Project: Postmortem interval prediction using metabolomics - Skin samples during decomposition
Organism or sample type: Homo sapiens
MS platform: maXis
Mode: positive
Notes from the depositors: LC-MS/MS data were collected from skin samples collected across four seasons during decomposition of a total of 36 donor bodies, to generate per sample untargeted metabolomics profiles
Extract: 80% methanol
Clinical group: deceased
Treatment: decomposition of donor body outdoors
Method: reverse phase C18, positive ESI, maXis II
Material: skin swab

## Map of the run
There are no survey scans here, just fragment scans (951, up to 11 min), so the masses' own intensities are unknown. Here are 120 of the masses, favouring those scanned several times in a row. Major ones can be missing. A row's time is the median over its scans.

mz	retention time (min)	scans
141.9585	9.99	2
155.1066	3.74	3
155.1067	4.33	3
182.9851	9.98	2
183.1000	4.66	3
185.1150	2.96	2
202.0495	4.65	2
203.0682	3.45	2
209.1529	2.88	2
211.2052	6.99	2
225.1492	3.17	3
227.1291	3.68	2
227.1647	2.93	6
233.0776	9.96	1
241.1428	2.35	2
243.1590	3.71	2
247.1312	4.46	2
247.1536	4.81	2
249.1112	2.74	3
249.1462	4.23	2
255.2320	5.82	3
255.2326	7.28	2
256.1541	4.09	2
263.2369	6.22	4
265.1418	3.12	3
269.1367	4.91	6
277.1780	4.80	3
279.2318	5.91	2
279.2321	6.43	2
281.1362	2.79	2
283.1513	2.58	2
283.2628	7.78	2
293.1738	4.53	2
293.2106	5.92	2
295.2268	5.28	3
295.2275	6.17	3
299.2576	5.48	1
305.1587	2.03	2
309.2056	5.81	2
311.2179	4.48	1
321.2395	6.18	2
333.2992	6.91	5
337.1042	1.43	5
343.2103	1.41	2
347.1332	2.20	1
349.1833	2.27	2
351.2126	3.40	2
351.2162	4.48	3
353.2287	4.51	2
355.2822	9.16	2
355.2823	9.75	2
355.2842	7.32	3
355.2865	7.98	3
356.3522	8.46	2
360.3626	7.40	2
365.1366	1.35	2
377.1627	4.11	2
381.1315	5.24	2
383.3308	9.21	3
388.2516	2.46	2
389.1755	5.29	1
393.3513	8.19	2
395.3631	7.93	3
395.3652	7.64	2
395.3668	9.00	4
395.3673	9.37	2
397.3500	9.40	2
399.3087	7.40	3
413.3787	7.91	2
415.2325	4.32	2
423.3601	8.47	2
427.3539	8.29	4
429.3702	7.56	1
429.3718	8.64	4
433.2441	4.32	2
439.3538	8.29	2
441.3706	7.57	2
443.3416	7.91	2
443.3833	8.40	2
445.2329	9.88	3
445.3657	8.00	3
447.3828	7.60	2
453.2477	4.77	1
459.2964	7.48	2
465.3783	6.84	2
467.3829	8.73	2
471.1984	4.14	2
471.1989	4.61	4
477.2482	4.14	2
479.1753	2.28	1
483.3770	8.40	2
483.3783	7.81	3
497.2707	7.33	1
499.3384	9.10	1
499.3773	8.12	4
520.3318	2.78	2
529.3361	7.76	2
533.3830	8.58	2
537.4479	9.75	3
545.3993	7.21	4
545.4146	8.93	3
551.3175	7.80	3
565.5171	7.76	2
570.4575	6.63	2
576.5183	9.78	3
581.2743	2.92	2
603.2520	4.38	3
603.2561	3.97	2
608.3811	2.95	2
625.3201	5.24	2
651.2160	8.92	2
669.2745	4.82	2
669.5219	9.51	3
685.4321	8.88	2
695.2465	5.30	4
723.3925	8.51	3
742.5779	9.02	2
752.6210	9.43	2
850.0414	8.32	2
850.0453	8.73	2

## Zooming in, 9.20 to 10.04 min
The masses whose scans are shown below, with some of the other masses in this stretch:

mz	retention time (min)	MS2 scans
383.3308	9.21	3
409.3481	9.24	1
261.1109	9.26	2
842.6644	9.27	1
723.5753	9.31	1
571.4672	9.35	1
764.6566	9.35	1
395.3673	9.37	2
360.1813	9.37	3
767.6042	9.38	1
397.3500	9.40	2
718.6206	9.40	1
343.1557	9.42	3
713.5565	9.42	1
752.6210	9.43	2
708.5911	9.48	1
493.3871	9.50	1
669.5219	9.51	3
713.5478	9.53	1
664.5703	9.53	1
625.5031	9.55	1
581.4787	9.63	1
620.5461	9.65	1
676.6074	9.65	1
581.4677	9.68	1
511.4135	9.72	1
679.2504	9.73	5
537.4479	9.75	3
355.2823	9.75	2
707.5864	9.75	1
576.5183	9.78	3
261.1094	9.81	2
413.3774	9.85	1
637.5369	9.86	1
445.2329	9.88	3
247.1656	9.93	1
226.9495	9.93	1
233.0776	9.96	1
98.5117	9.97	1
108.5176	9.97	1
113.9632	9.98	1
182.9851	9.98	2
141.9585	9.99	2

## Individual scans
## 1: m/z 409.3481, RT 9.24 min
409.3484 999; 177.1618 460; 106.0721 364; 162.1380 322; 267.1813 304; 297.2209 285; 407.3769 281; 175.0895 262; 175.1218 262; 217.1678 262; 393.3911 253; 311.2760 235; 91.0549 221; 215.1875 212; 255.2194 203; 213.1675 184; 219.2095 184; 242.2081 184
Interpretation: By mass alone: 91.0549 C7H7+.

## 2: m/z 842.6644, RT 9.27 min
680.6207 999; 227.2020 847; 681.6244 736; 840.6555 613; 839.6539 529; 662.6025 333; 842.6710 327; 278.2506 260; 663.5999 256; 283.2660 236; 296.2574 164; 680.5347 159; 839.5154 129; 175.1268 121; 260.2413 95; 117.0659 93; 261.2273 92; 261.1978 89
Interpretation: Tentatively the lipid HexCer 42:2;O4 (C48H91NO10, [M+H]+).
Fragment ions: 227.2020 C14H27O2+; 278.2506 C18H32NO+; 283.2660 C18H35O2+; 296.2574 C18H34NO2+; 662.6025 C42H80NO4+ loss of C6H12O6; 663.5999 C42H79O5+ loss of C6H13NO5; 680.5347 C36H74NO10+ loss of C12H18; 680.6207 C42H82NO5+ loss of C6H10O5; 681.6244 C46H81O3+; 842.6710 C48H92NO10+ (precursor)

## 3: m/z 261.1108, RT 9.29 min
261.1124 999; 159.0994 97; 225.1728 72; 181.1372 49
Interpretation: Best ion formula, uncertain: C13H18NaO4+. This ion alone may not settle the call.

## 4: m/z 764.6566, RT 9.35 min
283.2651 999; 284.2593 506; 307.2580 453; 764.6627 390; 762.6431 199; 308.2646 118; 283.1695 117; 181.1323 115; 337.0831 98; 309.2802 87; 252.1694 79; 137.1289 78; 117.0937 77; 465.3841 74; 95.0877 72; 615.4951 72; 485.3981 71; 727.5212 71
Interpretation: Best ion formula, uncertain: C43H90NO9+. This scan alone may not settle the call.
Fragment ions: 283.1695 C19H23O2+; 283.2651 C18H35O2+; 284.2593 C17H34NO2+; 309.2802 C20H37O2+; 465.3841 C25H53O7+; 764.6627 C43H90NO9+ (precursor)

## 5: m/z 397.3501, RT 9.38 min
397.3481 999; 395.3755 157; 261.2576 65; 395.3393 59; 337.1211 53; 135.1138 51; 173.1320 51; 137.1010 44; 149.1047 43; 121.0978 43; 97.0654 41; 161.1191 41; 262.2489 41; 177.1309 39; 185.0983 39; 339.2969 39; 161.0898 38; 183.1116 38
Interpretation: Best ion formula, uncertain: C28H45O+. This scan alone may not settle the call.

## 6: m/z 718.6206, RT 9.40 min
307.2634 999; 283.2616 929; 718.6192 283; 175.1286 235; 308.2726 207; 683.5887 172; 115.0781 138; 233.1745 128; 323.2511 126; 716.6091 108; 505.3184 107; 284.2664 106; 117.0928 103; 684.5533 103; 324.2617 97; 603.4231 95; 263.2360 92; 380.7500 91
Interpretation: Mass differences fit H2O + NH3 to 683.5887. By mass alone: 117.0928 C6H13O2+.

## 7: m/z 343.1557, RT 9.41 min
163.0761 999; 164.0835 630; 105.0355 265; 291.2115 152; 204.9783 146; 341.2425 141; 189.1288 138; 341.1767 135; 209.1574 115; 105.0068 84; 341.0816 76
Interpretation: Tentatively Di(propylene glycol) dibenzoate, CC(COCC(C)OC(=O)c1ccccc1)OC(=O)c1ccccc1 (C20H22O5, [M+H]+). This scan alone may not settle the call.
Fragment ions: 163.0761 C10H11O2+ loss of C10H12O3; 189.1288 C13H17O+ loss of C7H6O4
Ranked candidates for C20H22O5 [M+H]+: Di(propylene glycol) dibenzoate, CC(COCC(C)OC(=O)c1ccccc1)OC(=O)c1ccccc1, p=66%; 3-(3-benzoyloxypropoxy)propyl benzoate, O=C(OCCCOCCCOC(=O)c1ccccc1)c1ccccc1, p=8%; 2-(2-benzoyloxypropoxy)propyl benzoate, CC(COC(=O)c1ccccc1)OCC(C)OC(=O)c1ccccc1, p=7%; not listed, p=19%

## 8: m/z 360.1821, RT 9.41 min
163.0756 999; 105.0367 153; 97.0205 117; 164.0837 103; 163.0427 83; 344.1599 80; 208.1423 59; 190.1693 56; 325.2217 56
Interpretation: Tentatively Di(propylene glycol) dibenzoate, CC(COCC(C)OC(=O)c1ccccc1)OC(=O)c1ccccc1 (C20H22O5, [M+NH4]+). Class: Benzene and substituted derivatives.
Fragment ions: 163.0756 C10H11O2+ loss of C10H15NO3
Ranked candidates for C20H22O5 [M+NH4]+: Di(propylene glycol) dibenzoate, CC(COCC(C)OC(=O)c1ccccc1)OC(=O)c1ccccc1, p=61%; 2-(2-benzoyloxypropoxy)propyl benzoate, CC(COC(=O)c1ccccc1)OCC(C)OC(=O)c1ccccc1, p=14%; 2-(1-benzoyloxypropan-2-yloxy)propyl benzoate, CC(COC(=O)c1ccccc1)OC(C)COC(=O)c1ccccc1, p=6%; 3-(3-benzoyloxypropoxy)propyl benzoate, O=C(OCCCOCCCOC(=O)c1ccccc1)c1ccccc1, p=4%; not listed, p=15%

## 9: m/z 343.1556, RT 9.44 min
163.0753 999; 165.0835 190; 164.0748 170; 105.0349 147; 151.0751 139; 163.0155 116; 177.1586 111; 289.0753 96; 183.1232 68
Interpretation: Tentatively Di(propylene glycol) dibenzoate, CC(COCC(C)OC(=O)c1ccccc1)OC(=O)c1ccccc1 (C20H22O5, [M+H]+). This scan alone may not settle the call.
Fragment ions: 105.0349 C7H5O+; 151.0751 C9H11O2+ loss of C11H12O3; 163.0753 C10H11O2+ loss of C10H12O3
Ranked candidates for C20H22O5 [M+H]+: Di(propylene glycol) dibenzoate, CC(COCC(C)OC(=O)c1ccccc1)OC(=O)c1ccccc1, p=66%; 3-(3-benzoyloxypropoxy)propyl benzoate, O=C(OCCCOCCCOC(=O)c1ccccc1)c1ccccc1, p=8%; 2-(2-benzoyloxypropoxy)propyl benzoate, CC(COC(=O)c1ccccc1)OCC(C)OC(=O)c1ccccc1, p=7%; not listed, p=19%

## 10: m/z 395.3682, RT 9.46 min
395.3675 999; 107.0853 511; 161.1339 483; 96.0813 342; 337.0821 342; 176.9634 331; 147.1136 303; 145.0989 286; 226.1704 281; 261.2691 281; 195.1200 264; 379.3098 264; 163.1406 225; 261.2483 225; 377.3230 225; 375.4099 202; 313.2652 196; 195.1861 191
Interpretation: Best ion formula, uncertain: C29H47+. This scan alone may not settle the call. Some main peaks are unassigned, so the spectrum may be mixed.

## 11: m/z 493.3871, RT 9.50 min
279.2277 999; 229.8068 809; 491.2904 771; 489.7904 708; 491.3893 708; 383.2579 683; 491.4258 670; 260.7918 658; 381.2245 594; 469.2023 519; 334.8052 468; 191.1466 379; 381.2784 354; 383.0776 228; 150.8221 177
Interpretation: Best ion formula, uncertain: C28H54NaO5+. This scan alone may not settle the call.

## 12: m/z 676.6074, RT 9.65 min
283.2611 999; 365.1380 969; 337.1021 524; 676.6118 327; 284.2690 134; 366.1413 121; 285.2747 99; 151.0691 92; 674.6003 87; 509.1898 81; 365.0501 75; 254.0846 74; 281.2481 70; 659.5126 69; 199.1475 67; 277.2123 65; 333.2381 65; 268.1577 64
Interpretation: [M+NH4]+ of C39H78O7; a weak lead is CCCCCCCCCCCCCCCC(=O)OCCOCCOCCOCCOCCOCCCCCCCCCCCCC or something close to it.

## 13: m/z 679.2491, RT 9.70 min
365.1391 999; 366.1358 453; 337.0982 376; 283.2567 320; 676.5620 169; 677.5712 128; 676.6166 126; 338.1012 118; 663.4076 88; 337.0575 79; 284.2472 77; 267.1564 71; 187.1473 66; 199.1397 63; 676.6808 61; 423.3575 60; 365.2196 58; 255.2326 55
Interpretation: No confident match or formula.

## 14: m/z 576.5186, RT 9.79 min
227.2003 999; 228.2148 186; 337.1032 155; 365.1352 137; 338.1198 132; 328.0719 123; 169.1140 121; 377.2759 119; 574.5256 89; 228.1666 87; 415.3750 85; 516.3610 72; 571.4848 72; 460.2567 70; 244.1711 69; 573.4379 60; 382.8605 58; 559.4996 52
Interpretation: Candidate ion formulas, none certain: C33H70NO6+, score 0.12.

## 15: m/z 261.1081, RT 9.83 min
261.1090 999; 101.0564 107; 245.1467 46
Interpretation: Composition C13H18NaO4+; not identified further. This ion alone may not settle the call.

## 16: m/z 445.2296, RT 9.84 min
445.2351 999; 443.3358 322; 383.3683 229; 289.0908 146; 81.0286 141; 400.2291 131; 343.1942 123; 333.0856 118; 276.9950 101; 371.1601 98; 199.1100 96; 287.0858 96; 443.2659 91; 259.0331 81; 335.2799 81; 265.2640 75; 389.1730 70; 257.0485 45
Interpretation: Best ion formula, uncertain: C20H39NaO7P+. This scan alone may not settle the call. Some main peaks are unassigned, so the spectrum may be mixed.

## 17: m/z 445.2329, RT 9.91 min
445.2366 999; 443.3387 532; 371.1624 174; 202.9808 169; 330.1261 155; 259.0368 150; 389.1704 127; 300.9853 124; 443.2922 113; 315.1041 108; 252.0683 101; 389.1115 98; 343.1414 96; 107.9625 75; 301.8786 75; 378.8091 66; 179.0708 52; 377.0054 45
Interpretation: Best ion formula, uncertain: C20H39NaO7P+. This scan alone may not settle the call.

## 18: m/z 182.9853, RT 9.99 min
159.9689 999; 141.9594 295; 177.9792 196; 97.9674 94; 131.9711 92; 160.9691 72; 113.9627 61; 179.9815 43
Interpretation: Reads as inorganic or metal-containing ion.

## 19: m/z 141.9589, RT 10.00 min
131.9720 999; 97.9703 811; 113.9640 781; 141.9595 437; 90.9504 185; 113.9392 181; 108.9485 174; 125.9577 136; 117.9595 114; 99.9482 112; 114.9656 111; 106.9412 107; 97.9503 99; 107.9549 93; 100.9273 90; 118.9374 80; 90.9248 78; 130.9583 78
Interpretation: Reads as inorganic or metal-containing ion.

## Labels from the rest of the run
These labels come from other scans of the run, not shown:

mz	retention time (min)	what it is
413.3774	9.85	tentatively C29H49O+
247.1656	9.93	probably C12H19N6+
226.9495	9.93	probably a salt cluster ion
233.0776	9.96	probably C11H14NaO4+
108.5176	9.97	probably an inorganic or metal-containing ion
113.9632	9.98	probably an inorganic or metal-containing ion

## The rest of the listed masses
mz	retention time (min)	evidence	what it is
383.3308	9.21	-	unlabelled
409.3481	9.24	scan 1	unlabelled
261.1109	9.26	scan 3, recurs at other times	tentatively C13H18NaO4+ (perhaps background, or a peak's tail)
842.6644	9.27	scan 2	tentatively HexCer 42:2;O4, C48H91NO10 [M+H]+
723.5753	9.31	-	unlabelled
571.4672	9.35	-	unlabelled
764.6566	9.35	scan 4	tentatively C43H90NO9+
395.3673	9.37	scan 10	tentatively C29H47+ (the spectrum may be mixed)
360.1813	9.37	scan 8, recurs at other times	tentatively Di(propylene glycol) dibenzoate, C20H22O5 [M+NH4]+, usually a lab contaminant (perhaps background, or a peak's tail)
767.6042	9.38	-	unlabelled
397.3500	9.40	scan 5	tentatively C28H45O+
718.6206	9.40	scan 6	unlabelled
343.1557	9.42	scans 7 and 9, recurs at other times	tentatively Di(propylene glycol) dibenzoate, C20H22O5 [M+H]+, usually a lab contaminant (perhaps background, or a peak's tail)
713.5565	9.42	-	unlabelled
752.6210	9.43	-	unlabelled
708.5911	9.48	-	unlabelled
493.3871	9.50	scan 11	tentatively C28H54NaO5+
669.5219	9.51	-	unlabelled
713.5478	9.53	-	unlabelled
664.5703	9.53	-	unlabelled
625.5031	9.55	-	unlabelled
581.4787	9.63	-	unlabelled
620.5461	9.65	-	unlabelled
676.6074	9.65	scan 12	tentatively CCCCCCCCCCCCCCCC(=O)OCCOCCOCCOCCOCCOCCCCCCCCCCCCC or an isomer, C39H78O7 [M+NH4]+, usually a lab contaminant
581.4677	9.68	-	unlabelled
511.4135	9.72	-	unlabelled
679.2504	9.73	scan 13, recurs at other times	unlabelled (perhaps background, or a peak's tail)
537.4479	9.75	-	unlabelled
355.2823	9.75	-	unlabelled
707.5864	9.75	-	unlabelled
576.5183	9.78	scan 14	unlabelled
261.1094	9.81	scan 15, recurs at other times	probably C13H18NaO4+ (perhaps background, or a peak's tail)
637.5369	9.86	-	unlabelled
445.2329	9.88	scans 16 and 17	tentatively C20H39NaO7P+ (the spectrum may be mixed)
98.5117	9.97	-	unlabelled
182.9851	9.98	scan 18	probably an inorganic or metal-containing ion
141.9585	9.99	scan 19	probably an inorganic or metal-containing ion